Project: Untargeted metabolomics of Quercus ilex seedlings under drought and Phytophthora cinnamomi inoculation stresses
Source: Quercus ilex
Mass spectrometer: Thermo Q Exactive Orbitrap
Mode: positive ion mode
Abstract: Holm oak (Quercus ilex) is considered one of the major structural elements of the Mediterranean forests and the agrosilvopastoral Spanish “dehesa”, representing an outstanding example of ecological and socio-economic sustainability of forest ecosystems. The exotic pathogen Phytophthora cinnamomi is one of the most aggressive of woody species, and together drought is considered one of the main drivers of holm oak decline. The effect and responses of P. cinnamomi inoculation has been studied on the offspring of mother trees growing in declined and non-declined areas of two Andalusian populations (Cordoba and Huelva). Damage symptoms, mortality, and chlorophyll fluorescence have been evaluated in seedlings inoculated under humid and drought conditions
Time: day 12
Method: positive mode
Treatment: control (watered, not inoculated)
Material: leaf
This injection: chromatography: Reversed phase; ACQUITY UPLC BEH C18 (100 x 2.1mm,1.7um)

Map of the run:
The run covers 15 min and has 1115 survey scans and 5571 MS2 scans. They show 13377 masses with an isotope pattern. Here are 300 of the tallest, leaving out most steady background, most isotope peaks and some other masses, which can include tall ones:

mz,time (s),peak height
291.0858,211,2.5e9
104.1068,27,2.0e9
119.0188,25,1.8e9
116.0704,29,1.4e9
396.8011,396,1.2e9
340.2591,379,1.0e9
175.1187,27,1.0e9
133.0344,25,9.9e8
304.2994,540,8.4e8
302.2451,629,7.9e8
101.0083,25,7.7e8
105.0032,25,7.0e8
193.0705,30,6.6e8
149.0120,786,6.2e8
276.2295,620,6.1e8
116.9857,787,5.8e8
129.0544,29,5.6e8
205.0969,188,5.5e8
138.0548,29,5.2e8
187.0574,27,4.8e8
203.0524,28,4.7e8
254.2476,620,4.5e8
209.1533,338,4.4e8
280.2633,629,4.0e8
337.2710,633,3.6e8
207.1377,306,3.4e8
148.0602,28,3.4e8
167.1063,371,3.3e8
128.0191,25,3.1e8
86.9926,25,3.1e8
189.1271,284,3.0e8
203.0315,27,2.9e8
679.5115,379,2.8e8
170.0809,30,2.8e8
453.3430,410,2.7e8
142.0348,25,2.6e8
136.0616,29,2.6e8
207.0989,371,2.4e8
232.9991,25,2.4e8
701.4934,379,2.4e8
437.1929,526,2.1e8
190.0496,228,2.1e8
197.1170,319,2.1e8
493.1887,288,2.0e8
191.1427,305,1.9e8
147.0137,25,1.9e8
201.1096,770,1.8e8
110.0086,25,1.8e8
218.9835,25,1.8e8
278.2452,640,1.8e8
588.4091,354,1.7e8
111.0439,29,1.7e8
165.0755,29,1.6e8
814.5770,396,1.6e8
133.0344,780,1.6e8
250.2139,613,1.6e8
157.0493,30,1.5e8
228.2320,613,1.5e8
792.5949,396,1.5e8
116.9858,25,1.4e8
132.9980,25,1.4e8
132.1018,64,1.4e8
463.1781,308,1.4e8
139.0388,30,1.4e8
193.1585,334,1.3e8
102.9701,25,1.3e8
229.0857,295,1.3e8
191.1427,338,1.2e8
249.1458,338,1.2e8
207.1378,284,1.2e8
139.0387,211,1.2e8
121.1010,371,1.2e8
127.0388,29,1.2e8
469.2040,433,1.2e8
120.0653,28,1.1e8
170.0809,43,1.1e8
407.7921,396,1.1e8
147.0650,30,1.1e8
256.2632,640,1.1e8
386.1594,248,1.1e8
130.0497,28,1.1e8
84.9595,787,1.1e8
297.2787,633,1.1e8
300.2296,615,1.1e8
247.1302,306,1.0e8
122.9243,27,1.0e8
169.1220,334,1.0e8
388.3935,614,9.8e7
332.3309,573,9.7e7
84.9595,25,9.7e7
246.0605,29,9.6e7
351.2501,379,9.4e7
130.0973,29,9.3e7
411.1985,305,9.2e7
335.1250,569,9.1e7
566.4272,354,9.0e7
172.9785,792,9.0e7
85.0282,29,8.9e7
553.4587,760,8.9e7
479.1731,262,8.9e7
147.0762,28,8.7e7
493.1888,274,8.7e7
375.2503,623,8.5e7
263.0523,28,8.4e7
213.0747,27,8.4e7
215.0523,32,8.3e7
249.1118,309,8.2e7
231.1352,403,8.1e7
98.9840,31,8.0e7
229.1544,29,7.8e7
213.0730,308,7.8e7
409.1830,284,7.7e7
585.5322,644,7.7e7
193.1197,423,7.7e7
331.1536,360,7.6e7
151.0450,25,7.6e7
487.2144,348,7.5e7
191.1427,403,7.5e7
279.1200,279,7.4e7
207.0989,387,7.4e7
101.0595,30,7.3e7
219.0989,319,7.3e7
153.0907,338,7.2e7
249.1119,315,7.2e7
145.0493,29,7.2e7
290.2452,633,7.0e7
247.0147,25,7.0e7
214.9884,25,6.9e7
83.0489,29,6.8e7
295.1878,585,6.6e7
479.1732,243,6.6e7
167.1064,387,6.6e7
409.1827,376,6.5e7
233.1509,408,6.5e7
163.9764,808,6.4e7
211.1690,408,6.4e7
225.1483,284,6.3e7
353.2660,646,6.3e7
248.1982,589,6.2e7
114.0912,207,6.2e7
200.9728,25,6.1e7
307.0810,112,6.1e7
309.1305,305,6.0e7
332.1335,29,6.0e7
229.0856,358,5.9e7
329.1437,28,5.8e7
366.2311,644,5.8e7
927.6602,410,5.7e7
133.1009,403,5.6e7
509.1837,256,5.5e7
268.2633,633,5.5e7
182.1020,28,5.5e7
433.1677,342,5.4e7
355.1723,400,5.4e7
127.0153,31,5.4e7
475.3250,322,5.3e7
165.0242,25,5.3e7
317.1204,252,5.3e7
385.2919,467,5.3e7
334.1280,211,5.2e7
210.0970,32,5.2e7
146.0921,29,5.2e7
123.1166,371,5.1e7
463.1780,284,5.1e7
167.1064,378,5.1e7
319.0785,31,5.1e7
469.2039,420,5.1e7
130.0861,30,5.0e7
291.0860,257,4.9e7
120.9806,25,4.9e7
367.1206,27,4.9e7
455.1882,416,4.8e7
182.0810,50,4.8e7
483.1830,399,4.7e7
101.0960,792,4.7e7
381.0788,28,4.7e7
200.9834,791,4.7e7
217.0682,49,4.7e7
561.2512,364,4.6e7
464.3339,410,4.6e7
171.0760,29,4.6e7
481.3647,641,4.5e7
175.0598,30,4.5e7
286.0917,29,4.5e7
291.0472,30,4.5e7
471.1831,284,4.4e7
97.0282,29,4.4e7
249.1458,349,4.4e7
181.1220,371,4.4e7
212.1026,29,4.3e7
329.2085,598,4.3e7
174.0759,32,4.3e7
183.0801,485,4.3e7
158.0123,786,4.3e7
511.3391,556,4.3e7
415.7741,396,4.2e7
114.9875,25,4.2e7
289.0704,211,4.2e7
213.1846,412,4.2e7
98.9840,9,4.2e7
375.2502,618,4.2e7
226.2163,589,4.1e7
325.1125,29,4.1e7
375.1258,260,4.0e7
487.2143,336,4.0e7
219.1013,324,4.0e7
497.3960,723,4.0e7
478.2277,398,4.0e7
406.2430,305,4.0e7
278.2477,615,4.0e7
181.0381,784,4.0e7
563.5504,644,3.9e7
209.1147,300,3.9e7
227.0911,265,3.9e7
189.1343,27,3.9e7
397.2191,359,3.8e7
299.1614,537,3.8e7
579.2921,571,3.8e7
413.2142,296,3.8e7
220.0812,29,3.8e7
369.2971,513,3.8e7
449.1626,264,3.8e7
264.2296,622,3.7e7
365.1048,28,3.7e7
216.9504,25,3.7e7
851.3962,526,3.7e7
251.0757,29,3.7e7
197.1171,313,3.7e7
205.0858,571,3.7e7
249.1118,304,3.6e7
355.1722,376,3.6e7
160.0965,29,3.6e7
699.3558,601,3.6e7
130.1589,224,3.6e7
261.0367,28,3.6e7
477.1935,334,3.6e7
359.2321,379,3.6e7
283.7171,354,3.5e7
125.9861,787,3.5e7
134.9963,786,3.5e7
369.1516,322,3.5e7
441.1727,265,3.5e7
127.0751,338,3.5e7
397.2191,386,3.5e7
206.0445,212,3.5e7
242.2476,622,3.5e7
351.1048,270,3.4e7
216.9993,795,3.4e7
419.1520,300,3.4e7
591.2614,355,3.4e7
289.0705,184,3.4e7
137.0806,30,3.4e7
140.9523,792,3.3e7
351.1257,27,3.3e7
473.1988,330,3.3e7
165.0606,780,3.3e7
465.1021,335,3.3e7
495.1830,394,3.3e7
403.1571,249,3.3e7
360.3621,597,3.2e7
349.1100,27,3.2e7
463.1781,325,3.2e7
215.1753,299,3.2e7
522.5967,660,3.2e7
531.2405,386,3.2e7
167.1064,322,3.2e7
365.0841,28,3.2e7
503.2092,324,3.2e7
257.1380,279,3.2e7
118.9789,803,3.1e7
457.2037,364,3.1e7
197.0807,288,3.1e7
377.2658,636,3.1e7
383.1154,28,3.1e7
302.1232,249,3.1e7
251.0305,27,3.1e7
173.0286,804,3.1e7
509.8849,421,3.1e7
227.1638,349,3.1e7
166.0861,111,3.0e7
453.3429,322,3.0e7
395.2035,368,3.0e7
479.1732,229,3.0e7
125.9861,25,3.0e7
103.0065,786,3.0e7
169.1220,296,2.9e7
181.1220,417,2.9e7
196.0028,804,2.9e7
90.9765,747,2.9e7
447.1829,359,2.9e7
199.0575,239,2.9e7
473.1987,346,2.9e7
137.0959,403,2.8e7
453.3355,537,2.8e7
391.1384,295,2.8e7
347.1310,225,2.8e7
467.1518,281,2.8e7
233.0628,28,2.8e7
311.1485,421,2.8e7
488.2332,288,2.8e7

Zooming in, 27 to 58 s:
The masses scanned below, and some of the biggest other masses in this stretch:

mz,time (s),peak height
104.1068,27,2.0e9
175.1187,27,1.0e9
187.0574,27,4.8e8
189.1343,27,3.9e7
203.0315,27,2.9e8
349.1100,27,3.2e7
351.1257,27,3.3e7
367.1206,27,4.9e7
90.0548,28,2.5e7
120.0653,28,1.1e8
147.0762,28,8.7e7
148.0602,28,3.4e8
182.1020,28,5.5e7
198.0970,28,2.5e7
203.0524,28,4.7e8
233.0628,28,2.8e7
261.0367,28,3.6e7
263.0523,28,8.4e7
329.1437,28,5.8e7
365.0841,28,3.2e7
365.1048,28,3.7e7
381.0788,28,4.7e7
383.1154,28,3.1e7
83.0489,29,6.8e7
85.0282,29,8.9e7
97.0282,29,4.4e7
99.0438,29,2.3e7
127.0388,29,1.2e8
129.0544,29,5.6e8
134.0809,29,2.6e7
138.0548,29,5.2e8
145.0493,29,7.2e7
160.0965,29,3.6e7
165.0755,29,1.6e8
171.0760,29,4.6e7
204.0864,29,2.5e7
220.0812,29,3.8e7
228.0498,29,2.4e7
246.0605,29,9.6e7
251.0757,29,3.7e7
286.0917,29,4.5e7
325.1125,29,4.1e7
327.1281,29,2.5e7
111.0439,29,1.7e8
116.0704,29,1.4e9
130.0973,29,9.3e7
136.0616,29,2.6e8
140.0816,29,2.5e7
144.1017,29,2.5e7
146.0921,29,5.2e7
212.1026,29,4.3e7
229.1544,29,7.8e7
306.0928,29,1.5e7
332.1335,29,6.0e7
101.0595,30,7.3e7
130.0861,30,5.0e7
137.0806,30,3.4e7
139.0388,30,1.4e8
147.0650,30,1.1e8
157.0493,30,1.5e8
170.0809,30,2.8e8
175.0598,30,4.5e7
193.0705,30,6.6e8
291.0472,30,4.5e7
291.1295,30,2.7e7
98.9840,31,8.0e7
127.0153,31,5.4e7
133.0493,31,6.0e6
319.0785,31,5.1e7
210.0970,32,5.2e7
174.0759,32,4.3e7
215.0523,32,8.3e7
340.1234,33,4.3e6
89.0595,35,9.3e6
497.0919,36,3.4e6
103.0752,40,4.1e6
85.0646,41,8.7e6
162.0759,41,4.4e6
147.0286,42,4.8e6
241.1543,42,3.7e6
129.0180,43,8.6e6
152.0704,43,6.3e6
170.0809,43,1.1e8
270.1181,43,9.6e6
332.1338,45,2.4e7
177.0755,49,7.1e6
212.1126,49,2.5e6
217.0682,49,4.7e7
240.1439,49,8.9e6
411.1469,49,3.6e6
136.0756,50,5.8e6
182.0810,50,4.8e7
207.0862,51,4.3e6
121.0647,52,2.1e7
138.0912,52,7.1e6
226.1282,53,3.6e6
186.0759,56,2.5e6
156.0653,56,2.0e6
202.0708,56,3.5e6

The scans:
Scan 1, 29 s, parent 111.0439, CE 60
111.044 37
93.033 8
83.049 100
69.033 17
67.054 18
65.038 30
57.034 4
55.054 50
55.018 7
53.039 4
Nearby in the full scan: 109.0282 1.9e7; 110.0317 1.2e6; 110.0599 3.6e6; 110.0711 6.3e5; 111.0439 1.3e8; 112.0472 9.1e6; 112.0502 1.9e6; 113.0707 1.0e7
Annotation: Ion formula C6H7O2+; adduct and structure open.
Assigned peaks: 111.044 C6H7O2+ precursor | 93.033 C6H5O+ (loss of H2O) | 83.049 C5H7O+ (loss of CO) | 69.033 C4H5O+ (loss of C2H2O) | 67.054 C5H7+ (loss of CO2) | 65.038 C5H5+ (loss of CH2O2) | 55.054 C4H7+ (loss of C2O2) | 55.018 C3H3O+ (loss of C3H4O) | 53.039 C4H5+ (loss of C2H2O2)

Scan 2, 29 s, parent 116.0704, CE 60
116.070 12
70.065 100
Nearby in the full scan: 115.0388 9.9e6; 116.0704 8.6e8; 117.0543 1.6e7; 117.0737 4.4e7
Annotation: Ion formula C5H10NO2+; adduct and structure open. This scan alone may not settle the call.
Chance of each structure: NC(CCCO)C(=O)O as [M+H-H2O]+ 0.24 | Proline, O=C(O)C1CCCN1 as [M+H]+ 0.03 | not listed 0.73
Assigned peaks: 116.070 C5H10NO2+ precursor | 70.065 C4H8N+ (loss of CH2O2)

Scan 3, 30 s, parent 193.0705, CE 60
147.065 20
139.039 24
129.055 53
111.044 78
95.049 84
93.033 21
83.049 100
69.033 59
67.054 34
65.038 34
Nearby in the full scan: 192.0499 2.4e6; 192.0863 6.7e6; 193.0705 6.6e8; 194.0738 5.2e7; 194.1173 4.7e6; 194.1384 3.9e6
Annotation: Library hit: Quinic acid; C7H12O6; [M+H]+; O=C(O)C1(O)CC(O)C(O)C(O)C1.
Assigned peaks: 147.065 C6H11O4+ (loss of CH2O2) | 139.039 C7H7O3+ (loss of 3 H2O) | 129.055 C6H9O3+ (loss of CH2O2 + H2O) | 111.044 C6H7O2+ | 95.049 C6H7O+ | 93.033 C6H5O+ | 83.049 C5H7O+ | 69.033 C4H5O+ | 67.054 C5H7+ | 65.038 C5H5+

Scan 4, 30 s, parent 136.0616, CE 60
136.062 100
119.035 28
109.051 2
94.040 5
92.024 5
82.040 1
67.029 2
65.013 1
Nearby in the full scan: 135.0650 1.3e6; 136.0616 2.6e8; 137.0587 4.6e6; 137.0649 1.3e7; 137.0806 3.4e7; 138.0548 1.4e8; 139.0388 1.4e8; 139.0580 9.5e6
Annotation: Ion formula C5H6N5+; adduct and structure open.
Assigned peaks: 136.062 C5H6N5+ precursor | 119.035 C5H3N4+ (loss of NH3) | 109.051 C4H5N4+ (loss of HCN) | 94.040 C4H4N3+ (loss of CH2N2) | 92.024 C4H2N3+ (loss of CH4N2) | 67.029 C3H3N2+ (loss of C2H3N3)

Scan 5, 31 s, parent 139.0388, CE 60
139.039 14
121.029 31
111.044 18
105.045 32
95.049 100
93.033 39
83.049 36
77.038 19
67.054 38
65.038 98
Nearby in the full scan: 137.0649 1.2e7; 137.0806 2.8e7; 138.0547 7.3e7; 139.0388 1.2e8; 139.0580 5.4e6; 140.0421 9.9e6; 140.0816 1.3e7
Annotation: Elutes with scan 3, whose fragments include this mass, so it may be a piece formed before the scan. Without that clue: Ion formula C7H7O3+; adduct and structure open. Possibly formed in the source.
Assigned peaks: 139.039 C7H7O3+ precursor | 121.029 C7H5O2+ (loss of H2O) | 111.044 C6H7O2+ (loss of CO) | 95.049 C6H7O+ (loss of CO2) | 93.033 C6H5O+ (loss of CH2O2) | 83.049 C5H7O+ (loss of C2O2) | 77.038 C6H5+ (loss of CH2O3) | 67.054 C5H7+ (loss of C2O3) | 65.038 C5H5+ (loss of C2H2O3)

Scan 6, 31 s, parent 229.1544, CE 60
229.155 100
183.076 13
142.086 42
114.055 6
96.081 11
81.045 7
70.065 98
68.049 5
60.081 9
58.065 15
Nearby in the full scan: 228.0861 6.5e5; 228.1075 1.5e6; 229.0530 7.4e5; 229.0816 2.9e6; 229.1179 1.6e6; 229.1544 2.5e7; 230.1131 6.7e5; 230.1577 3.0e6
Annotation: Ion formula C11H21N2O3+; adduct and structure open. Likely class: Carboxylic acids and derivatives.
Assigned peaks: 229.155 C11H21N2O3+ precursor | 142.086 C7H12NO2+ (loss of C4H9NO) | 114.055 C5H8NO2+ | 96.081 C6H10N+ | 81.045 C4H5N2+ | 70.065 C4H8N+ | 68.049 C4H6N+ | 60.081 C3H10N+ | 58.065 C3H8N+

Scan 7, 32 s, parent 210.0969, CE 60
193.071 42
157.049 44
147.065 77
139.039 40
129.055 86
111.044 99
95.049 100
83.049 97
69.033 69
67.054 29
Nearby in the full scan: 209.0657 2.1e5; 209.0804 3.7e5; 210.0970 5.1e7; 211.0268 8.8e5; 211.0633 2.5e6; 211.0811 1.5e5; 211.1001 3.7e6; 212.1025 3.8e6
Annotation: Comes out with scan 3, and the two masses fit one molecule, C7H12O6, as [M+H]+ there and [M+NH4]+ here. The ion is then C7H16NO6+.
Assigned peaks: 193.071 C7H13O6+ (loss of NH3) | 157.049 C7H9O4+ (loss of 2 H2O + NH3) | 147.065 C6H11O4+ (loss of CH5NO2) | 139.039 C7H7O3+ | 129.055 C6H9O3+ | 111.044 C6H7O2+ | 95.049 C6H7O+ | 83.049 C5H7O+ | 69.033 C4H5O+ | 67.054 C5H7+

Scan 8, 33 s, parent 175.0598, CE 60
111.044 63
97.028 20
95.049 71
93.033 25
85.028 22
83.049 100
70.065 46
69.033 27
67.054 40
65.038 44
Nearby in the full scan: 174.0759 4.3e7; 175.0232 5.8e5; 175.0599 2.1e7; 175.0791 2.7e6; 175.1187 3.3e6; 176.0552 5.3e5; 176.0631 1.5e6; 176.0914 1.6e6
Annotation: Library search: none. No confident formula. Losses from the precursor: CH2O2 + H2O to 111.044. Fragments with one fitting formula: 111.044 C6H7O2+, 97.028 C5H5O2+, 95.049 C6H7O+, 85.028 C4H5O2+, 83.049 C5H7O+, 70.065 C4H8N+, 69.033 C4H5O+, 67.054 C5H7+, 65.038 C5H5+. Often a marker: 70.065 (proline immonium); isomers are possible.

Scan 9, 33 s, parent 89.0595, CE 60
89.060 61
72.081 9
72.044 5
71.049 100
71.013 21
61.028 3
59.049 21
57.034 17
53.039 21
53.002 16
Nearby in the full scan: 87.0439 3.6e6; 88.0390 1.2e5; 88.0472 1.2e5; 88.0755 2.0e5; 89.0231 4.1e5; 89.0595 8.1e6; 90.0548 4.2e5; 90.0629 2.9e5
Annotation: Likely formula C4H8O2 ([M+H]+, ion C4H9O2+).
Chance of each structure for C4H8O2 [M+H]+: isobutanoate, CC(C)C(=O)O 0.35 | 2-hydroxy-2-methylpropanal, CC(C)(O)C=O 0.06 | 1-Hydroxybutan-2-one, CCC(=O)CO 0.05 | but-2-ene-1,4-diol, OCC=CCO 0.04 | 1,4-Dioxane, C1COCCO1 0.03 | not listed 0.47
Assigned peaks: 89.060 C4H9O2+ precursor | 71.049 C4H7O+ (loss of H2O) | 59.049 C3H7O+ (loss of CH2O) | 57.034 C3H5O+ (loss of CH4O) | 53.039 C4H5+ (loss of 2 H2O)

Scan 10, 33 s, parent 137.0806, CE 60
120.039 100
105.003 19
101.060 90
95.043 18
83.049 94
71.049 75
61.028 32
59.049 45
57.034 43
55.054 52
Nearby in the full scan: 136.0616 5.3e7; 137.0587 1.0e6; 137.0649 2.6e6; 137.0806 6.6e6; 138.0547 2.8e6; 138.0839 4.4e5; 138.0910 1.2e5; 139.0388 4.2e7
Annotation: Ion formula C5H13O4+; adduct and structure open.
Assigned peaks: 101.060 C5H9O2+ (loss of 2 H2O) | 83.049 C5H7O+ (loss of 3 H2O) | 71.049 C4H7O+ | 61.028 C2H5O2+ (loss of C3H8O2) | 59.049 C3H7O+ (loss of C2H6O3) | 57.034 C3H5O+ | 55.054 C4H7+

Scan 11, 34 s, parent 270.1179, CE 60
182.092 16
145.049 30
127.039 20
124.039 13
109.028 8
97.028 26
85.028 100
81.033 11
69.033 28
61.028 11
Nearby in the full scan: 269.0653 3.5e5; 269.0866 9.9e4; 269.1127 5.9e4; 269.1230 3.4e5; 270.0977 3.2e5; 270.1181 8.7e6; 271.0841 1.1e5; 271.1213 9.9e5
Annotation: Likely formula C9H16O8 ([M+NH4]+, ion C9H20NO8+).
Assigned peaks: 145.049 C6H9O4+ | 127.039 C6H7O3+ | 109.028 C6H5O2+ | 97.028 C5H5O2+ | 85.028 C4H5O2+ | 81.033 C5H5O+ | 69.033 C4H5O+ | 61.028 C2H5O2+

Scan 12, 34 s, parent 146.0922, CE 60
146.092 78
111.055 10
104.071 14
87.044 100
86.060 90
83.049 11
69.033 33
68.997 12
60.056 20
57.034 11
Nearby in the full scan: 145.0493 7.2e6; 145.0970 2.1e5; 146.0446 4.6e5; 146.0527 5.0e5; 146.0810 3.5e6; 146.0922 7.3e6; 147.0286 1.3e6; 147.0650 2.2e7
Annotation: Likely formula C5H11N3O2 ([M+H]+, ion C5H12N3O2+). Likely class: Carboxylic acids and derivatives.
Chance of each structure for C5H11N3O2 [M+H]+: 4-(hydrazinylmethylideneamino)butanoic acid, NN=CNCCCC(=O)O 0.45 | 4-guanidinobutanoic acid, NC(N)=NCCCC(=O)O 0.29 | not listed 0.26
Assigned peaks: 146.092 C5H12N3O2+ precursor | 111.055 C5H7N2O+ (loss of H2O + NH3) | 104.071 C4H10NO2+ (loss of CH2N2) | 87.044 C4H7O2+ (loss of CH5N3) | 86.060 C4H8NO+ (loss of CH4N2O) | 69.033 C4H5O+ (loss of CH7N3O) | 68.997 C3HO2+ | 57.034 C3H5O+ (loss of C2H7N3O)

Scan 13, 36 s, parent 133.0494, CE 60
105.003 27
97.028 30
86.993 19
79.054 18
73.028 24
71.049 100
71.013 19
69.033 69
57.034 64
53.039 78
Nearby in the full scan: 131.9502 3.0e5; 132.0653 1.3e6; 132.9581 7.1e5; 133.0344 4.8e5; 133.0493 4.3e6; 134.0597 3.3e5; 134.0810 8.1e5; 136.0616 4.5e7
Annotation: Ion formula C5H9O4+; adduct and structure open.
Assigned peaks: 97.028 C5H5O2+ (loss of 2 H2O) | 73.028 C3H5O2+ (loss of C2H4O2) | 71.049 C4H7O+ (loss of CH2O3) | 71.013 C3H3O2+ (loss of C2H6O2) | 69.033 C4H5O+ (loss of CH2O2 + H2O) | 57.034 C3H5O+ (loss of C2H4O3) | 53.039 C4H5+ (loss of CH4O4)

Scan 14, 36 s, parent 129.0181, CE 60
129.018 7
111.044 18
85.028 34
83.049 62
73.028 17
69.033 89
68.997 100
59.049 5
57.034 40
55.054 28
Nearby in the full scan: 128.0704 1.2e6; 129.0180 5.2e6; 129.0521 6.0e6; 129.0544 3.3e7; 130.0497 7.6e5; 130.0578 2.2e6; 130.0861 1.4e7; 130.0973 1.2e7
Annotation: Ion formula C5H5O4+; adduct and structure open. Possibly formed in the source.
Assigned peaks: 129.018 C5H5O4+ precursor | 85.028 C4H5O2+ (loss of CO2) | 73.028 C3H5O2+ (loss of C2O2) | 68.997 C3HO2+ (loss of C2H4O2) | 57.034 C3H5O+ (loss of C2O3)

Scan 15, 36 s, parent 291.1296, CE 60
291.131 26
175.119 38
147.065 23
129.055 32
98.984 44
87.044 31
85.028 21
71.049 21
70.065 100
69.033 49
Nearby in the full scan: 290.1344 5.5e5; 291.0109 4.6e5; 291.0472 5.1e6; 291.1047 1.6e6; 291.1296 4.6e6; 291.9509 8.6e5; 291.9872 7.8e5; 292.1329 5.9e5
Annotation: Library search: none. No confident formula. Fragments with one fitting formula: 147.065 C6H11O4+, 129.055 C6H9O3+, 87.044 C4H7O2+, 85.028 C4H5O2+, 71.049 C4H7O+, 70.065 C4H8N+, 69.033 C4H5O+. Often a marker: 70.065 (proline immonium); isomers are possible. The spectrum may be mixed.

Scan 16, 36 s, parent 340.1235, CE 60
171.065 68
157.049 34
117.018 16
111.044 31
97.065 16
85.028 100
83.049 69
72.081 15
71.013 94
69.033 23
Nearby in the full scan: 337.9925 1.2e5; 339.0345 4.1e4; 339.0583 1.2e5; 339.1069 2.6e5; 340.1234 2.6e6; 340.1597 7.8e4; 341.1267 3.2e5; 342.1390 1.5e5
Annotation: Ion formula probably C12H22NO10+.
Assigned peaks: 171.065 C8H11O4+ | 157.049 C7H9O4+ | 117.018 C4H5O4+ | 111.044 C6H7O2+ | 97.065 C6H9O+ | 85.028 C4H5O2+ | 83.049 C5H7O+ | 71.013 C3H3O2+ | 69.033 C4H5O+

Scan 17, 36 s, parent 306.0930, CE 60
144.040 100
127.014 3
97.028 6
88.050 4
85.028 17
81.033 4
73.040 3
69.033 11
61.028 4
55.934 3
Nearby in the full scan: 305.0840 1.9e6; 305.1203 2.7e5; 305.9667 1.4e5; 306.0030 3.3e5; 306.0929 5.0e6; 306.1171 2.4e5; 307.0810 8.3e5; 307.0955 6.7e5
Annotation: Likely formula C10H15N3O8 ([M+H]+, ion C10H16N3O8+).
Chance of each structure for C10H15N3O8 [M+H]+: Convicine, Nc1[nH]c(=O)[nH]c(=O)c1OC1OC(CO)C(O)C(O)C1O 0.13 | not listed 0.87
Assigned peaks: 144.040 C4H6N3O3+ | 97.028 C5H5O2+ | 85.028 C4H5O2+ | 81.033 C5H5O+ | 69.033 C4H5O+ | 61.028 C2H5O2+

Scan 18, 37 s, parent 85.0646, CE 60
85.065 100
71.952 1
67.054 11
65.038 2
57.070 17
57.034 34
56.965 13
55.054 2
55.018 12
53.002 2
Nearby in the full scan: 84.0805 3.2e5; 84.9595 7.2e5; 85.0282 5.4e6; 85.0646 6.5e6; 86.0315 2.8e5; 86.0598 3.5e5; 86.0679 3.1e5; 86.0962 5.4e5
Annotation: Ion formula C5H9O+; adduct and structure open.
Assigned peaks: 85.065 C5H9O+ precursor | 67.054 C5H7+ (loss of H2O) | 57.070 C4H9+ (loss of CO) | 57.034 C3H5O+ (loss of C2H4) | 55.054 C4H7+ (loss of CH2O) | 55.018 C3H3O+ (loss of C2H6)

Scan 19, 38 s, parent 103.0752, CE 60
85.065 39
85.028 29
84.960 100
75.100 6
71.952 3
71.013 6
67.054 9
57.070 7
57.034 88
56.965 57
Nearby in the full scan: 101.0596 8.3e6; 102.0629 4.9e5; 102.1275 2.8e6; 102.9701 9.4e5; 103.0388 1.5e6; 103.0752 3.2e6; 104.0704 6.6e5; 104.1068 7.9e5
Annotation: Likely formula C5H10O2 ([M+H]+, ion C5H11O2+).

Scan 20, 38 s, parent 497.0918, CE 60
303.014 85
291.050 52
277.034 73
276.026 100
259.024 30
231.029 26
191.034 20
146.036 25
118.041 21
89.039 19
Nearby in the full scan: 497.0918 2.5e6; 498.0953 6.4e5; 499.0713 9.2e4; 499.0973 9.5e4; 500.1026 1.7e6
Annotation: Likely formula C21H20O14 ([M+H]+, ion C21H21O14+). Likely class: Tannins.
Chance of each structure for C21H20O14 [M+H]+: COC1OC2COC(=O)c3cc(O)c(O)c(O)c3-c3c(cc(O)c(O)c3O)C(=O)OC2C(O)C1O 0.32 | COc1c(O)c(O)cc2c1-c1c(cc(O)c(O)c1O)C(=O)OC(C(O)C=O)C(O)C(O)COC2=O (in silico) 0.03 | not listed 0.65
Assigned peaks: 291.050 C14H11O7+ | 277.034 C13H9O7+ | 276.026 C13H8O7+• | 259.024 C13H7O6+ | 231.029 C12H7O5+ | 191.034 C10H7O4+ | 146.036 C9H6O2+• | 118.041 C8H6O+• | 89.039 C7H5+

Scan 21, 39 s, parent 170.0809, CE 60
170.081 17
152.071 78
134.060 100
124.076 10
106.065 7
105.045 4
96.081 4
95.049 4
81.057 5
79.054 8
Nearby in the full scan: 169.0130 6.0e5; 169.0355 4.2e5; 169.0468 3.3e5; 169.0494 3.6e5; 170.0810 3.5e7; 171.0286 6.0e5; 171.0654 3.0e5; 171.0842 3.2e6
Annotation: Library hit: pyridoxine; C8H11NO3; [M+H]+; Cc1ncc(CO)c(CO)c1O. (Organoheterocyclic compounds / Pyridines and derivatives).
Assigned peaks: 170.081 C8H12NO3+ precursor | 152.071 C8H10NO2+ (loss of H2O) | 134.060 C8H8NO+ (loss of 2 H2O) | 124.076 C7H10NO+ (loss of CH2O2) | 106.065 C7H8N+ (loss of CH2O2 + H2O) | 96.081 C6H10N+ (loss of C2H2O3) | 79.054 C6H7+ (loss of C2H5NO3)

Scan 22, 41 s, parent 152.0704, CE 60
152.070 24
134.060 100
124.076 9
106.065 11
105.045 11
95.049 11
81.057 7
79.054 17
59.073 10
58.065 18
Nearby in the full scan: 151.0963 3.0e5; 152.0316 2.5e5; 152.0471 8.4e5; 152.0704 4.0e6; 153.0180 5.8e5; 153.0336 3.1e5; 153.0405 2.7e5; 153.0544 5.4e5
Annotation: Elutes with scan 21, and together they fit one molecule, C8H11NO3, as [M+H]+ there and [M+H-H2O]+ here. The ion is then C8H10NO2+.
Assigned peaks: 152.070 C8H10NO2+ precursor | 134.060 C8H8NO+ (loss of H2O) | 124.076 C7H10NO+ (loss of CO) | 106.065 C7H8N+ (loss of CH2O2) | 95.049 C6H7O+ (loss of C2H3NO) | 79.054 C6H7+ (loss of C2H3NO2)

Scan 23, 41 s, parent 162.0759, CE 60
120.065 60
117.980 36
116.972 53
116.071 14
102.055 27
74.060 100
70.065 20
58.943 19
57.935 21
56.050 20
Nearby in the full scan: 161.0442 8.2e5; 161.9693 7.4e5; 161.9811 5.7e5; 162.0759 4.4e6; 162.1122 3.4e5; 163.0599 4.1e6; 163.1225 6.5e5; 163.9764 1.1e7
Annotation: Likely formula C6H11NO4 ([M+H]+, ion C6H12NO4+). Likely class: Carboxylic acids and derivatives.
Chance of each structure for C6H11NO4 [M+H]+: N-acetyl-threonine, CC(=O)NC(C(=O)O)C(C)O 0.21 | not listed 0.79
Assigned peaks: 120.065 C4H10NO3+ (loss of C2H2O) | 116.071 C5H10NO2+ (loss of CH2O2) | 102.055 C4H8NO2+ (loss of C2H4O2) | 74.060 C3H8NO+ (loss of C3H4O3) | 70.065 C4H8N+ (loss of C2H4O4) | 56.050 C3H6N+

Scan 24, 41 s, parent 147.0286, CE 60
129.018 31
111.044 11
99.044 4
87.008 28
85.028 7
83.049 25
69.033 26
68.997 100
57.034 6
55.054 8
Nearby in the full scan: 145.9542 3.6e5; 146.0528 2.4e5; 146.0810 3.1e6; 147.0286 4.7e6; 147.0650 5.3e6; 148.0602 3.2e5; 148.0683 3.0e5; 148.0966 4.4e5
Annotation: Likely formula C5H6O5 ([M+H]+, ion C5H7O5+).
Chance of each structure for C5H6O5 [M+H]+: 3-hydroxypent-2-enedioic acid, O=C(O)C=C(O)CC(=O)O 0.29 | 2-hydroxy-2-methyl-1,3-dioxane-4,6-dione, CC1(O)OC(=O)CC(=O)O1 0.04 | not listed 0.67
Assigned peaks: 129.018 C5H5O4+ (loss of H2O) | 87.008 C3H3O3+ (loss of C2H4O2) | 85.028 C4H5O2+ (loss of CH2O3) | 69.033 C4H5O+ (loss of CH2O4) | 68.997 C3HO2+ (loss of C2H6O3) | 57.034 C3H5O+ (loss of C2H2O4)

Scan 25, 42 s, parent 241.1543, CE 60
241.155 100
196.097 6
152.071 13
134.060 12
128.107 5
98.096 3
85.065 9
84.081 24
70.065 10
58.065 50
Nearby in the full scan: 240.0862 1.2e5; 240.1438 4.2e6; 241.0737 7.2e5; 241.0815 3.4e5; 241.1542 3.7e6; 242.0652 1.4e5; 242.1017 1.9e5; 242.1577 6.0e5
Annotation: Ion formula C12H21N2O3+; adduct and structure open. Likely class: Carboxylic acids and derivatives.
Assigned peaks: 241.155 C12H21N2O3+ precursor | 196.097 C10H14NO3+ (loss of C2H7N) | 152.071 C8H10NO2+ (loss of C4H11NO) | 128.107 C7H14NO+ | 98.096 C6H12N+ | 85.065 C5H9O+ | 84.081 C5H10N+ | 70.065 C4H8N+ | 58.065 C3H8N+

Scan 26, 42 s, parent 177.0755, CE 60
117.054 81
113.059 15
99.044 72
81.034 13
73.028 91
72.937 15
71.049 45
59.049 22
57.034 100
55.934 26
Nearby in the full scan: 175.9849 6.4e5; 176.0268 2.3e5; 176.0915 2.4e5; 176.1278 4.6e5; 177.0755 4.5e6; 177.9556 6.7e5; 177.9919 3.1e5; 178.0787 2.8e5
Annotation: Likely formula C7H12O5 ([M+H]+, ion C7H13O5+).
Assigned peaks: 117.054 C5H9O3+ (loss of C2H4O2) | 113.059 C6H9O2+ (loss of CH2O2 + H2O) | 99.044 C5H7O2+ (loss of C2H6O3) | 81.034 C5H5O+ | 73.028 C3H5O2+ | 71.049 C4H7O+ | 59.049 C3H7O+ | 57.034 C3H5O+

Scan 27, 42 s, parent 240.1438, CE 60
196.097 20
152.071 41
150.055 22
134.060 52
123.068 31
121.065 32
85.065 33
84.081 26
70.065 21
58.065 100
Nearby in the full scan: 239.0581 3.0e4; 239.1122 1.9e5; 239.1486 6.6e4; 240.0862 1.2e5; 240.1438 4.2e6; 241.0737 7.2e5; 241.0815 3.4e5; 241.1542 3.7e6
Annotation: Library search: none. Formula candidates: C9H22NO6+, score 0.82. If C9H22NO6+: assigned ions: 152.071 C8H10NO2+, 121.065 C8H9O+, 85.065 C5H9O+, 84.081 C5H10N+, 70.065 C4H8N+, 58.065 C3H8N+.

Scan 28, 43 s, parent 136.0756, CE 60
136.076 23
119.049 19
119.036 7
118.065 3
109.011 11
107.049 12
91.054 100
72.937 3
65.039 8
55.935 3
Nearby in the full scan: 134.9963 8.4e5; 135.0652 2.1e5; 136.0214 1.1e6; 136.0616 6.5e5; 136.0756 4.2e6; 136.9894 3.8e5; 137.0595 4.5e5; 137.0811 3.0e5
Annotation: Ion formula C8H10NO+; adduct and structure open. Likely class: Phenols. Possibly formed in the source.
Assigned peaks: 136.076 C8H10NO+ precursor | 119.049 C8H7O+ (loss of NH3) | 107.049 C7H7O+ (loss of CH3N) | 91.054 C7H7+ (loss of CH3NO) | 65.039 C5H5+ (loss of C3H5NO)

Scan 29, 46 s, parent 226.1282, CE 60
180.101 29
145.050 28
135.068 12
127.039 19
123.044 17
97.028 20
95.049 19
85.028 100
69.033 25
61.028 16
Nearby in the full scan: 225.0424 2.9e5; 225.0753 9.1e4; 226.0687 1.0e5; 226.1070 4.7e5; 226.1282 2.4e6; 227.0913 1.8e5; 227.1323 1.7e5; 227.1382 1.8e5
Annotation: Ion formula C8H20NO6+; adduct and structure open.
Assigned peaks: 145.050 C6H9O4+ | 127.039 C6H7O3+ | 123.044 C7H7O2+ | 97.028 C5H5O2+ | 95.049 C6H7O+ | 85.028 C4H5O2+ | 69.033 C4H5O+ | 61.028 C2H5O2+

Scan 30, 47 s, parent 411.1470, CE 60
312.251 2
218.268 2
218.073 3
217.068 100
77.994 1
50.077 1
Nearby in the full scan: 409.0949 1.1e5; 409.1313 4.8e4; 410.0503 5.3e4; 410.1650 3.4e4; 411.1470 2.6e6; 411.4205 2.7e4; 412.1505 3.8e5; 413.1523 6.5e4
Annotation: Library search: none. Formula candidates: C20H27O7S+, score 0.57. The first would be C20H26O7S as [M+H]+.

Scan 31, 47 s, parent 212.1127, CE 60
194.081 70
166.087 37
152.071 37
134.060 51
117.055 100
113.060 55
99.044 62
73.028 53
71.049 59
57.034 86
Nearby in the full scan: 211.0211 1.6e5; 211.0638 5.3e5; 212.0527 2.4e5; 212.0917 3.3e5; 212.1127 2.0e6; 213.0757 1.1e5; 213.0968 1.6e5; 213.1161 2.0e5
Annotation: Ion formula probably C7H18NO6+.
Assigned peaks: 117.055 C5H9O3+ | 113.060 C6H9O2+ | 99.044 C5H7O2+ | 73.028 C3H5O2+ | 71.049 C4H7O+ | 57.034 C3H5O+

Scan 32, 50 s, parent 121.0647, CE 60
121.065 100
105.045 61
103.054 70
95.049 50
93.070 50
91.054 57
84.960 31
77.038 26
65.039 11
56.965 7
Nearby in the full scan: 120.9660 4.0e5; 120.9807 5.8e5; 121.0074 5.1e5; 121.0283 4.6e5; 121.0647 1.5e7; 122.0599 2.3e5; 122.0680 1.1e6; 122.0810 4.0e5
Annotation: Ion formula C8H9O+; adduct and structure open.
Assigned peaks: 121.065 C8H9O+ precursor | 103.054 C8H7+ (loss of H2O) | 95.049 C6H7O+ (loss of C2H2) | 93.070 C7H9+ (loss of CO) | 91.054 C7H7+ (loss of CH2O) | 77.038 C6H5+ (loss of C2H4O) | 65.039 C5H5+ (loss of C3H4O)

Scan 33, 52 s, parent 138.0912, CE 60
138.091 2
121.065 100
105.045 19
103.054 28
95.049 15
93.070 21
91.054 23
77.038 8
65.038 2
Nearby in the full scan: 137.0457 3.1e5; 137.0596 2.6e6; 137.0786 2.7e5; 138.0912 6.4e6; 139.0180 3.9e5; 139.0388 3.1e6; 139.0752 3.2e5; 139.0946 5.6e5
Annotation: Neutral formula C8H11NO ([M+H]+); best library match Tyramine, SMILES NCCc1ccc(O)cc1. Ambiguous: m-Tyramine (NCCc1cccc(O)c1) fits too. Compound class: Benzene and substituted derivatives.
Assigned peaks: 138.091 C8H12NO+ precursor | 121.065 C8H9O+ (loss of NH3) | 103.054 C8H7+ (loss of H2O + NH3) | 95.049 C6H7O+ (loss of C2H5N) | 93.070 C7H9+ (loss of CH3NO) | 91.054 C7H7+ (loss of CH5NO) | 77.038 C6H5+ (loss of C2H7NO)

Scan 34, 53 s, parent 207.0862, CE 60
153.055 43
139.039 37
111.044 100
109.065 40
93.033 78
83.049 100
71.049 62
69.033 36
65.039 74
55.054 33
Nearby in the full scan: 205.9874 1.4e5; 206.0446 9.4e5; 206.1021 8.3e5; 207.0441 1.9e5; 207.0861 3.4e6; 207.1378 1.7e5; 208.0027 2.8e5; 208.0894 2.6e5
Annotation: Likely formula C8H14O6 ([M+H]+, ion C8H15O6+). Likely class: Organooxygen compounds.
Chance of each structure for C8H14O6 [M+H]+: COC(=O)C1(O)CC(O)C(O)C(O)C1 0.40 | 1,3,4-trihydroxy-5-methoxycyclohexane-1-carboxylic acid, COC1CC(O)(C(=O)O)CC(O)C1O 0.11 | not listed 0.49
Assigned peaks: 153.055 C8H9O3+ (loss of 3 H2O) | 139.039 C7H7O3+ | 111.044 C6H7O2+ | 109.065 C7H9O+ | 93.033 C6H5O+ | 83.049 C5H7O+ | 71.049 C4H7O+ | 69.033 C4H5O+ | 65.039 C5H5+ | 55.054 C4H7+

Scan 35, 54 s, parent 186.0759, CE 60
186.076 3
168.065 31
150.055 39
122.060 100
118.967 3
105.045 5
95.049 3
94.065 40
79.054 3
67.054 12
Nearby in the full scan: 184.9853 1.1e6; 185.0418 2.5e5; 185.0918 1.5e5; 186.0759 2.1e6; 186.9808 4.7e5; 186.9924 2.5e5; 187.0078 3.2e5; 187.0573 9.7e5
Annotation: Likely formula C8H11NO4 ([M+H]+, ion C8H12NO4+).
Chance of each structure for C8H11NO4 [M+H]+: 2,4,5-tris(hydroxymethyl)pyridin-3-ol, OCc1cnc(CO)c(O)c1CO 0.08 | Cc1ncc(CO)c(C(O)O)c1O (in silico) 0.05 | not listed 0.87
Assigned peaks: 186.076 C8H12NO4+ precursor | 168.065 C8H10NO3+ (loss of H2O) | 150.055 C8H8NO2+ (loss of 2 H2O) | 122.060 C7H8NO+ (loss of CH2O2 + H2O) | 94.065 C6H8N+ (loss of C2H4O4) | 67.054 C5H7+

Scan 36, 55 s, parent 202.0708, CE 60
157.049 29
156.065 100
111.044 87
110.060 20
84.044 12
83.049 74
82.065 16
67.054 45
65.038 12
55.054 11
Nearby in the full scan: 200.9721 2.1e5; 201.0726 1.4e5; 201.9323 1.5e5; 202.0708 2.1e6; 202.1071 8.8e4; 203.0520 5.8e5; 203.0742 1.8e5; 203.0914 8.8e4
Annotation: Ion formula C8H12NO5+; adduct and structure open.
Assigned peaks: 157.049 C7H9O4+ (loss of CH3NO) | 156.065 C7H10NO3+ (loss of CH2O2) | 111.044 C6H7O2+ (loss of C2H5NO3) | 110.060 C6H8NO+ (loss of C2H4O4) | 84.044 C4H6NO+ | 83.049 C5H7O+ | 82.065 C5H8N+ | 67.054 C5H7+ | 65.038 C5H5+ | 55.054 C4H7+

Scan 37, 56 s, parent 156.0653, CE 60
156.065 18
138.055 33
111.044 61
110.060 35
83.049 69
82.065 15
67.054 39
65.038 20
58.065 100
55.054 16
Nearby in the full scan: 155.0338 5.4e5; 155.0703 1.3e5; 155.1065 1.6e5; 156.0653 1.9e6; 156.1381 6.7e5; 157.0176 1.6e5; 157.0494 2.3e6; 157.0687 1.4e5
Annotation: Elutes with scan 36, which has this ion among its fragments, so it may be a piece formed before the scan. Without that clue: Ion formula C7H10NO3+; adduct and structure open.
Assigned peaks: 156.065 C7H10NO3+ precursor | 138.055 C7H8NO2+ (loss of H2O) | 111.044 C6H7O2+ (loss of CH3NO) | 110.060 C6H8NO+ (loss of CH2O2) | 83.049 C5H7O+ (loss of C2H3NO2) | 82.065 C5H8N+ (loss of C2H2O3) | 67.054 C5H7+ (loss of C2H3NO3) | 65.038 C5H5+ (loss of C2H5NO3) | 58.065 C3H8N+ (loss of C4H2O3) | 55.054 C4H7+

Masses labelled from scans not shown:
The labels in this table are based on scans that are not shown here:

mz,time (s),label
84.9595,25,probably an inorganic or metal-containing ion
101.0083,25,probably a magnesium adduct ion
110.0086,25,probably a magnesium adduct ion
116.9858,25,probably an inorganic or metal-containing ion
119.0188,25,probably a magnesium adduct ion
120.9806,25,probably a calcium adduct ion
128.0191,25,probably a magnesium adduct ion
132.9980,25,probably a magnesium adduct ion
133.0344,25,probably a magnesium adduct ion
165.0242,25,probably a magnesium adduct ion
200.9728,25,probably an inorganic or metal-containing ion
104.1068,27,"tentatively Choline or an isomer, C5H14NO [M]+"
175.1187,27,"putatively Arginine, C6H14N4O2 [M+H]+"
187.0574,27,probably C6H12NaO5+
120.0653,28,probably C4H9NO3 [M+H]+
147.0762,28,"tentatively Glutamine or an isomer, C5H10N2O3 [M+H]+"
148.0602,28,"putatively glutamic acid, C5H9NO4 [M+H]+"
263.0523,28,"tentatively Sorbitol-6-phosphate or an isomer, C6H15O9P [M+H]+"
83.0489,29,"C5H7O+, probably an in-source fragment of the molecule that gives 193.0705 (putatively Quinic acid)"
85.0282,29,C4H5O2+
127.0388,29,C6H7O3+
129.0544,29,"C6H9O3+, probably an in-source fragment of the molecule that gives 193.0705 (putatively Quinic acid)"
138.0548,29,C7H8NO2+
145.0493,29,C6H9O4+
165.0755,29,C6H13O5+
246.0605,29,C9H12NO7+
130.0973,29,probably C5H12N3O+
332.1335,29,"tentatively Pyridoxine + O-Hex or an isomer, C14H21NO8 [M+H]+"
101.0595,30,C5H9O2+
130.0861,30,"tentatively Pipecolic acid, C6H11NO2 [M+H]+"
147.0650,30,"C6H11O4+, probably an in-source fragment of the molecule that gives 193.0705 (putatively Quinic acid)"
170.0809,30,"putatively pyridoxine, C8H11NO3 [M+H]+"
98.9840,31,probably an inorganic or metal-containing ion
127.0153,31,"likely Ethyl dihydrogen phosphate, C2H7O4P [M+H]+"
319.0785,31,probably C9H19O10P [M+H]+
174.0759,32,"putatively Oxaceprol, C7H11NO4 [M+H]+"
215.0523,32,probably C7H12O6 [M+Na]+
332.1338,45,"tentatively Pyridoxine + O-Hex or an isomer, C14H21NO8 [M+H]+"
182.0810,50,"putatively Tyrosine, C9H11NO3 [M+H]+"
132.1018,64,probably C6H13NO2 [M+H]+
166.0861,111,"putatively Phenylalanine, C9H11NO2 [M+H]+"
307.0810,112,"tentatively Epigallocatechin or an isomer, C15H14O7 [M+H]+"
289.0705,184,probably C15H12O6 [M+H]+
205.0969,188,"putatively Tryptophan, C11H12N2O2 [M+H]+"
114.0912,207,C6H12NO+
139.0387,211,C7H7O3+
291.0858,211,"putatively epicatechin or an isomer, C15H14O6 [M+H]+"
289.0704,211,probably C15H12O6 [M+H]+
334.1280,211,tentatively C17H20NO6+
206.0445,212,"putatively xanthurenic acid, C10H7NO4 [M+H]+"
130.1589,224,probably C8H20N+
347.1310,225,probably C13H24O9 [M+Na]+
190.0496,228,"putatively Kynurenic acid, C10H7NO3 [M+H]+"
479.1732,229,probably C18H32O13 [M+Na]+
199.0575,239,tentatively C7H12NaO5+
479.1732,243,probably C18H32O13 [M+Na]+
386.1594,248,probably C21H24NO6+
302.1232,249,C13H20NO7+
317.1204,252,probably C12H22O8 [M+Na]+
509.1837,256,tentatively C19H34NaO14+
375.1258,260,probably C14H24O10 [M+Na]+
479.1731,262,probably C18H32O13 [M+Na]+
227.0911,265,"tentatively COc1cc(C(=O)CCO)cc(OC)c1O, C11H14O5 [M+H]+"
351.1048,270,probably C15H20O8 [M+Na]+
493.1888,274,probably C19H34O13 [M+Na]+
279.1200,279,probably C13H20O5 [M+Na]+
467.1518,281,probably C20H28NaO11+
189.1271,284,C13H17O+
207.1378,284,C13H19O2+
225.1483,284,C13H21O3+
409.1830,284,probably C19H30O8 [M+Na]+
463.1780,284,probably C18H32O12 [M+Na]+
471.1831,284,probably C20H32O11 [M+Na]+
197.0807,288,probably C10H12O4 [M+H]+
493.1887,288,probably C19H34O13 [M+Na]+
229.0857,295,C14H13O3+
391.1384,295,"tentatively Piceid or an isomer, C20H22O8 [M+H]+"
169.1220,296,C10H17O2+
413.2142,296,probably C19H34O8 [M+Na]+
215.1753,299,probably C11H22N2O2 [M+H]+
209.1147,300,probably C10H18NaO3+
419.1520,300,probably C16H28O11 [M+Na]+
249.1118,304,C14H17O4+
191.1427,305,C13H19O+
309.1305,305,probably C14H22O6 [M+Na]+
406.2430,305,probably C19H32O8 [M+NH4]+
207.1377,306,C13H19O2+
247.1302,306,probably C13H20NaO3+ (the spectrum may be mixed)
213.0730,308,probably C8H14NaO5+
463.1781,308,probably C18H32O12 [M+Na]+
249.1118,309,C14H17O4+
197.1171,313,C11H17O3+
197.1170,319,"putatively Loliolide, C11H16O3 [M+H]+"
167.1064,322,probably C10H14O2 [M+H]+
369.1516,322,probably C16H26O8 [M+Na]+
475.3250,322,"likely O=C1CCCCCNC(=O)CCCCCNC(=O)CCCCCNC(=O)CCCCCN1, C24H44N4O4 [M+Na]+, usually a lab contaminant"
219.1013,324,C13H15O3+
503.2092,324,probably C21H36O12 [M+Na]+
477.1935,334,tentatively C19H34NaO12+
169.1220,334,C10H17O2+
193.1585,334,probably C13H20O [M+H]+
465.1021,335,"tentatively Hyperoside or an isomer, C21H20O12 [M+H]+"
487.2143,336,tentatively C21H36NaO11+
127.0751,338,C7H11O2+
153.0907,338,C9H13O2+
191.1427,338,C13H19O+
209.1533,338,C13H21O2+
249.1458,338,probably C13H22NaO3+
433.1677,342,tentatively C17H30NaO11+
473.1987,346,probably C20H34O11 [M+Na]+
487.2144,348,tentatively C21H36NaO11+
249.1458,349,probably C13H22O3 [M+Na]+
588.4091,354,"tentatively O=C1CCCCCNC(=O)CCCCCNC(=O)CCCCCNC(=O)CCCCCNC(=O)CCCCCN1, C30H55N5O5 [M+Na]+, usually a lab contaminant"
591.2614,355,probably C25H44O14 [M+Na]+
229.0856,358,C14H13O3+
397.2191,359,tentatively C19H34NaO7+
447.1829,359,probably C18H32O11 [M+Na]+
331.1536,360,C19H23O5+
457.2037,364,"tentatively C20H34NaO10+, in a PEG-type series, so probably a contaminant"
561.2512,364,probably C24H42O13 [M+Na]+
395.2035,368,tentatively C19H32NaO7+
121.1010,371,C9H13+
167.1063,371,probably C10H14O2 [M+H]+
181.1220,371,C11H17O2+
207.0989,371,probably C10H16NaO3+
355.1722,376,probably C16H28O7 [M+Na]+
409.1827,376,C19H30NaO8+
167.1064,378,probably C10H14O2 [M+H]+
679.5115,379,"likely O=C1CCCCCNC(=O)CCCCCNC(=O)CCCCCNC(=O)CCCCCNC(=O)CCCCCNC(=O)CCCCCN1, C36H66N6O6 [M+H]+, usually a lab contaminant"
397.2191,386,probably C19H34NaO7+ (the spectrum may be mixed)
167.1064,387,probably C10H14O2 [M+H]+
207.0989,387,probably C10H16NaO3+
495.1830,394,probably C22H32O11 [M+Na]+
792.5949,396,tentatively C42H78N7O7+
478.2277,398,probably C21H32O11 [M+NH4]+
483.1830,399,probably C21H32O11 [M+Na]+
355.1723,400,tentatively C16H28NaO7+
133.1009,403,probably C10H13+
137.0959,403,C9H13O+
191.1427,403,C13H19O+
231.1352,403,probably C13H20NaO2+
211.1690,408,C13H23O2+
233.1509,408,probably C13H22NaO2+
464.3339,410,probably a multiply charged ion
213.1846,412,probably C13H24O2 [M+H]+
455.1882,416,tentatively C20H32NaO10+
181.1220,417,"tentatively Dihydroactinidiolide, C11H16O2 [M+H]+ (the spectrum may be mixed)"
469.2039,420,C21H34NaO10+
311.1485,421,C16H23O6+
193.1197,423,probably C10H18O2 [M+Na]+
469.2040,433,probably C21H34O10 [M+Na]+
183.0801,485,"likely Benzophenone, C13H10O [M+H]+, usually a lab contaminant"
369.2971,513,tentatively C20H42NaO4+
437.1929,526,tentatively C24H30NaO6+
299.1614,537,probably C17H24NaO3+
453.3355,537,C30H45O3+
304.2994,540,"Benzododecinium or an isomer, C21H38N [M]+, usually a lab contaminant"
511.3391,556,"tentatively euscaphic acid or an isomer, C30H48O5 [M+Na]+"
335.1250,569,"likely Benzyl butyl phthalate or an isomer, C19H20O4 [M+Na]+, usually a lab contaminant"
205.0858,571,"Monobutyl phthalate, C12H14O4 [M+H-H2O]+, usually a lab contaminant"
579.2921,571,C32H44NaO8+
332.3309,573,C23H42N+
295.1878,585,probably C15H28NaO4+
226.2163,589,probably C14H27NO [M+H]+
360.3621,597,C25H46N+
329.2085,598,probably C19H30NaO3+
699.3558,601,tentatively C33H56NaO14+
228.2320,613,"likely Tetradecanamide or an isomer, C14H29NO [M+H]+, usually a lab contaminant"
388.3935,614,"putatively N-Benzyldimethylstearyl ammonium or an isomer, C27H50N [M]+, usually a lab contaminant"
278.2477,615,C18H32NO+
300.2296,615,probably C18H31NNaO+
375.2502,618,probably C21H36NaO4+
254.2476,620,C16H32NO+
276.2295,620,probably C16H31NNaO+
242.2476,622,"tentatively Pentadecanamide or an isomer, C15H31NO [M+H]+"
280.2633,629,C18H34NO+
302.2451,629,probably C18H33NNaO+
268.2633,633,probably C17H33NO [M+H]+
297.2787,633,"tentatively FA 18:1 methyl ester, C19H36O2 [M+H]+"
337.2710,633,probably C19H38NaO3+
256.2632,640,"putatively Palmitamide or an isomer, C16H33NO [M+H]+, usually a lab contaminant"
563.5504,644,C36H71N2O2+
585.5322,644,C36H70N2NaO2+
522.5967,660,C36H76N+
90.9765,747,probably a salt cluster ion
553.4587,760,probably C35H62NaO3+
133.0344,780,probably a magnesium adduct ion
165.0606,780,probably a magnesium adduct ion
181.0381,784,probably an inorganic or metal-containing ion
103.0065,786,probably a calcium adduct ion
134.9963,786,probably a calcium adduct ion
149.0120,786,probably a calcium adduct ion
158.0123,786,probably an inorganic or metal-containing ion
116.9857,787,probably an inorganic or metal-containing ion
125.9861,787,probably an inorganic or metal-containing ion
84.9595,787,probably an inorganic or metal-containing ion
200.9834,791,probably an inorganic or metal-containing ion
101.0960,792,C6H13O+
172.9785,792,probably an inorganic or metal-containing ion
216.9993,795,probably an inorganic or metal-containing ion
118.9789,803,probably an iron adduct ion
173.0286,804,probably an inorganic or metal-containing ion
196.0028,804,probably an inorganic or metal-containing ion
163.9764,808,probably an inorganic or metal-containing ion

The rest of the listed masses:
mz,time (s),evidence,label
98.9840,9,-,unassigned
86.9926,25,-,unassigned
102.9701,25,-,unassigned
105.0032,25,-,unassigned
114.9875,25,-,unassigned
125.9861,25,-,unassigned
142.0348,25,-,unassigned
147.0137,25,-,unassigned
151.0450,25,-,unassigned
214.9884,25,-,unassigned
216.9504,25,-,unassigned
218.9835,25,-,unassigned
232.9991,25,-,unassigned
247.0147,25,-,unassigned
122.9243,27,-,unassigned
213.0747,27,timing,probably [M+K]+ of the molecule that gives 175.1187 (putatively Arginine)
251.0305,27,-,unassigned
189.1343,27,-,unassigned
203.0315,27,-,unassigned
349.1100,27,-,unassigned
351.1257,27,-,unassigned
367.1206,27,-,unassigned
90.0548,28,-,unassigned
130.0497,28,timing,probably [M+H-H2O]+ of the molecule that gives 148.0602 (putatively glutamic acid)
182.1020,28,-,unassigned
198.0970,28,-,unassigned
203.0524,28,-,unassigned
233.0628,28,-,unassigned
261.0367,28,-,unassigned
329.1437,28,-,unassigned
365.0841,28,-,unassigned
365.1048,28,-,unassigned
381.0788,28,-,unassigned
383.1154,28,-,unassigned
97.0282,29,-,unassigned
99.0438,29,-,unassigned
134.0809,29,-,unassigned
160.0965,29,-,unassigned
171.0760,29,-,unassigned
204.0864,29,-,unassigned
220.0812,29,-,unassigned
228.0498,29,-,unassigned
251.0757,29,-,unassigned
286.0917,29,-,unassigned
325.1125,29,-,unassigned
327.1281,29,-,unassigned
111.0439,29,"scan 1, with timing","C6H7O2+, probably an in-source fragment of the molecule that gives 193.0705 (putatively Quinic acid)"
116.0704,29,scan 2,probably C5H10NO2+
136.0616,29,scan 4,C5H6N5+
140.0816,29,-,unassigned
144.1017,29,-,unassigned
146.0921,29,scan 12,probably C5H11N3O2 [M+H]+
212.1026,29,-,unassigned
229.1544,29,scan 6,C11H21N2O3+
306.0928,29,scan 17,probably C10H15N3O8 [M+H]+
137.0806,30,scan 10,C5H13O4+
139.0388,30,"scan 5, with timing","C7H7O3+, probably an in-source fragment of the molecule that gives 193.0705 (putatively Quinic acid)"
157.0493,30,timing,probably [M+H-2H2O]+ of the molecule that gives 193.0705 (putatively Quinic acid)
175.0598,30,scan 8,unassigned
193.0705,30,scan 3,"putatively Quinic acid, C7H12O6 [M+H]+"
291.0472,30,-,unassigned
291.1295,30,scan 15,unassigned
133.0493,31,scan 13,C5H9O4+
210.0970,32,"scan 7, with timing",probably [M+NH4]+ of the molecule that gives 193.0705 (putatively Quinic acid)
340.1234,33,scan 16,tentatively C12H22NO10+
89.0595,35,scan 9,probably C4H8O2 [M+H]+
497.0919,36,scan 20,probably C21H20O14 [M+H]+
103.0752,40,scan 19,probably C5H10O2 [M+H]+
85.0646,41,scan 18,C5H9O+
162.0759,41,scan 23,probably C6H11NO4 [M+H]+
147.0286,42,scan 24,probably C5H6O5 [M+H]+
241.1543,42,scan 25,C12H21N2O3+
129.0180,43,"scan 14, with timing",probably [M+H-H2O]+ of the molecule that gives 147.0286 (C5H6O5)
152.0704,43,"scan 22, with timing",probably [M+H-H2O]+ of the molecule that gives 170.0809 (putatively pyridoxine)
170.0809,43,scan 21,"putatively pyridoxine, C8H11NO3 [M+H]+"
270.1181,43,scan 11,probably C9H16O8 [M+NH4]+
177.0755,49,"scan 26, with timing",probably [M+H-H2O]+ of the molecule that gives 212.1126 (tentatively C7H14O6)
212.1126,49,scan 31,"tentatively C7H18NO6+, which with 217.0682, 177.0755 and 411.1469 fits [M+NH4]+ of C7H14O6"
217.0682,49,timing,probably [M+Na]+ of the molecule that gives 212.1126 (tentatively C7H14O6)
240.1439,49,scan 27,unassigned
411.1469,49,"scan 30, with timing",probably [2M+Na]+ of the molecule that gives 212.1126 (tentatively C7H14O6)
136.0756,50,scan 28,C8H10NO+
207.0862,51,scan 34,probably C8H14O6 [M+H]+
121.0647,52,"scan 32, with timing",probably [M+H-NH3]+ of the molecule that gives 138.0912 (putatively Tyramine or an isomer)
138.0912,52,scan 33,"putatively Tyramine or an isomer, C8H11NO [M+H]+"
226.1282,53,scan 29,C8H20NO6+
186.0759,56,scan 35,probably C8H11NO4 [M+H]+
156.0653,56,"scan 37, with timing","C7H10NO3+, probably an in-source fragment of the molecule that gives 202.0708 (C8H12NO5+)"
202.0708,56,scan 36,C8H12NO5+
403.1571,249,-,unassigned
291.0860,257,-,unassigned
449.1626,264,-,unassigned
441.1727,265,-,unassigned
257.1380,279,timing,probably [M+H]+ of the molecule that gives 279.1200 (C13H20O5)
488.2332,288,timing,probably [M+NH4]+ of the molecule that gives 493.1887 (C19H34O13)
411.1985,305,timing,probably [M+Na]+ of the molecule that gives 406.2430 (C19H32O8)
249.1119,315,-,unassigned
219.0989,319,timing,probably [M+Na]+ of the molecule that gives 197.1170 (putatively Loliolide)
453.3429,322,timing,"probably [M+H]+ of the molecule that gives 475.3250 (likely O=C1CCCCCNC(=O)CCCCCNC(=O)CCCCCNC(=O)CCCCCN1), usually a lab contaminant"
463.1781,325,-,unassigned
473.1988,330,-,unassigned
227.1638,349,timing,probably [M+H]+ of the molecule that gives 249.1458 (C13H22O3)
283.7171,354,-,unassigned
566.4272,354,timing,"probably [M+H]+ of the molecule that gives 588.4091 (C30H55N5O5), usually a lab contaminant"
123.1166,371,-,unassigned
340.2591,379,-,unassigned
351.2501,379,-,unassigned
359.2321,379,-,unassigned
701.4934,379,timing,"probably [M+Na]+ of the molecule that gives 679.5115 (C36H66N6O6), usually a lab contaminant"
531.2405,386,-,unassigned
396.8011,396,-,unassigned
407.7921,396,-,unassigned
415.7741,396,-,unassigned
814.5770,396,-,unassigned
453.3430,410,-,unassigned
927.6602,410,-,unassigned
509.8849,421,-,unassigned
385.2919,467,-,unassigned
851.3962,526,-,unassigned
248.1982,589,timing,probably [M+Na]+ of the molecule that gives 226.2163 (C14H27NO)
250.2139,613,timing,"probably [M+Na]+ of the molecule that gives 228.2320 (likely Tetradecanamide or an isomer), usually a lab contaminant"
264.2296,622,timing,probably [M+Na]+ of the molecule that gives 242.2476 (tentatively Pentadecanamide or an isomer)
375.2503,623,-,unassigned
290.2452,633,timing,probably [M+Na]+ of the molecule that gives 268.2633 (C17H33NO)
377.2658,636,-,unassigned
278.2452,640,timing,"probably [M+Na]+ of the molecule that gives 256.2632 (putatively Palmitamide or an isomer), usually a lab contaminant"
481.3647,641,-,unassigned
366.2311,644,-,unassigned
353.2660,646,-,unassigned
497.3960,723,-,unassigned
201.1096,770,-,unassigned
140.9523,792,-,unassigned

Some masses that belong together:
- At 27 s, 2 masses probably come from one molecule, putatively Arginine (C6H14N4O2): 175.1187 [M+H]+ and 213.0747 [M+K]+.
- At 28 s, 2 masses probably come from one molecule, putatively glutamic acid (C5H9NO4): 148.0602 [M+H]+ and 130.0497 [M+H-H2O]+.
- At 30 s, 8 masses probably come from one molecule, putatively Quinic acid (C7H12O6): 193.0705 [M+H]+, 210.0970 [M+NH4]+, 157.0493 [M+H-2H2O]+, 83.0489 fragment, 111.0439 fragment, 129.0544 fragment, 139.0388 fragment and 147.0650 fragment.
- At 42 s, 2 masses probably come from one molecule, C5H6O5: 147.0286 [M+H]+ and 129.0180 [M+H-H2O]+.
- At 43 s, 2 masses probably come from one molecule, putatively pyridoxine (C8H11NO3): 170.0809 [M+H]+ and 152.0704 [M+H-H2O]+.
- At 49 s, 4 masses probably come from one molecule, C7H14O6: 212.1126 [M+NH4]+, 217.0682 [M+Na]+, 177.0755 [M+H-H2O]+ and 411.1469 [2M+Na]+.
- At 52 s, 2 masses probably come from one molecule, putatively Tyramine or an isomer (C8H11NO): 138.0912 [M+H]+ and 121.0647 [M+H-NH3]+.
- At 279 s, 2 masses probably come from one molecule, C13H20O5: 279.1200 [M+Na]+ and 257.1380 [M+H]+.
- At 288 s, 2 masses probably come from one molecule, C19H34O13: 493.1887 [M+Na]+ and 488.2332 [M+NH4]+.
- At 305 s, 2 masses probably come from one molecule, C19H32O8: 406.2430 [M+NH4]+ and 411.1985 [M+Na]+.
- At 319 s, 2 masses probably come from one molecule, putatively Loliolide (C11H16O3): 197.1170 [M+H]+ and 219.0989 [M+Na]+.
- At 322 s, 2 masses probably come from one molecule, likely O=C1CCCCCNC(=O)CCCCCNC(=O)CCCCCNC(=O)CCCCCN1 (C24H44N4O4), usually a lab contaminant: 475.3250 [M+Na]+ and 453.3429 [M+H]+.
- At 349 s, 2 masses probably come from one molecule, C13H22O3: 249.1458 [M+Na]+ and 227.1638 [M+H]+.
- At 354 s, 2 masses probably come from one molecule, tentatively O=C1CCCCCNC(=O)CCCCCNC(=O)CCCCCNC(=O)CCCCCNC(=O)CCCCCN1 (C30H55N5O5), usually a lab contaminant: 588.4091 [M+Na]+ and 566.4272 [M+H]+.
- At 379 s, 2 masses probably come from one molecule, likely O=C1CCCCCNC(=O)CCCCCNC(=O)CCCCCNC(=O)CCCCCNC(=O)CCCCCNC(=O)CCCCCN1 (C36H66N6O6), usually a lab contaminant: 679.5115 [M+H]+ and 701.4934 [M+Na]+.
- At 589 s, 2 masses probably come from one molecule, C14H27NO: 226.2163 [M+H]+ and 248.1982 [M+Na]+.
- At 613 s, 2 masses probably come from one molecule, likely Tetradecanamide or an isomer (C14H29NO), usually a lab contaminant: 228.2320 [M+H]+ and 250.2139 [M+Na]+.
- At 622 s, 2 masses probably come from one molecule, tentatively Pentadecanamide or an isomer (C15H31NO): 242.2476 [M+H]+ and 264.2296 [M+Na]+.
- At 633 s, 2 masses probably come from one molecule, C17H33NO: 268.2633 [M+H]+ and 290.2452 [M+Na]+.
- At 640 s, 2 masses probably come from one molecule, putatively Palmitamide or an isomer (C16H33NO), usually a lab contaminant: 256.2632 [M+H]+ and 278.2452 [M+Na]+.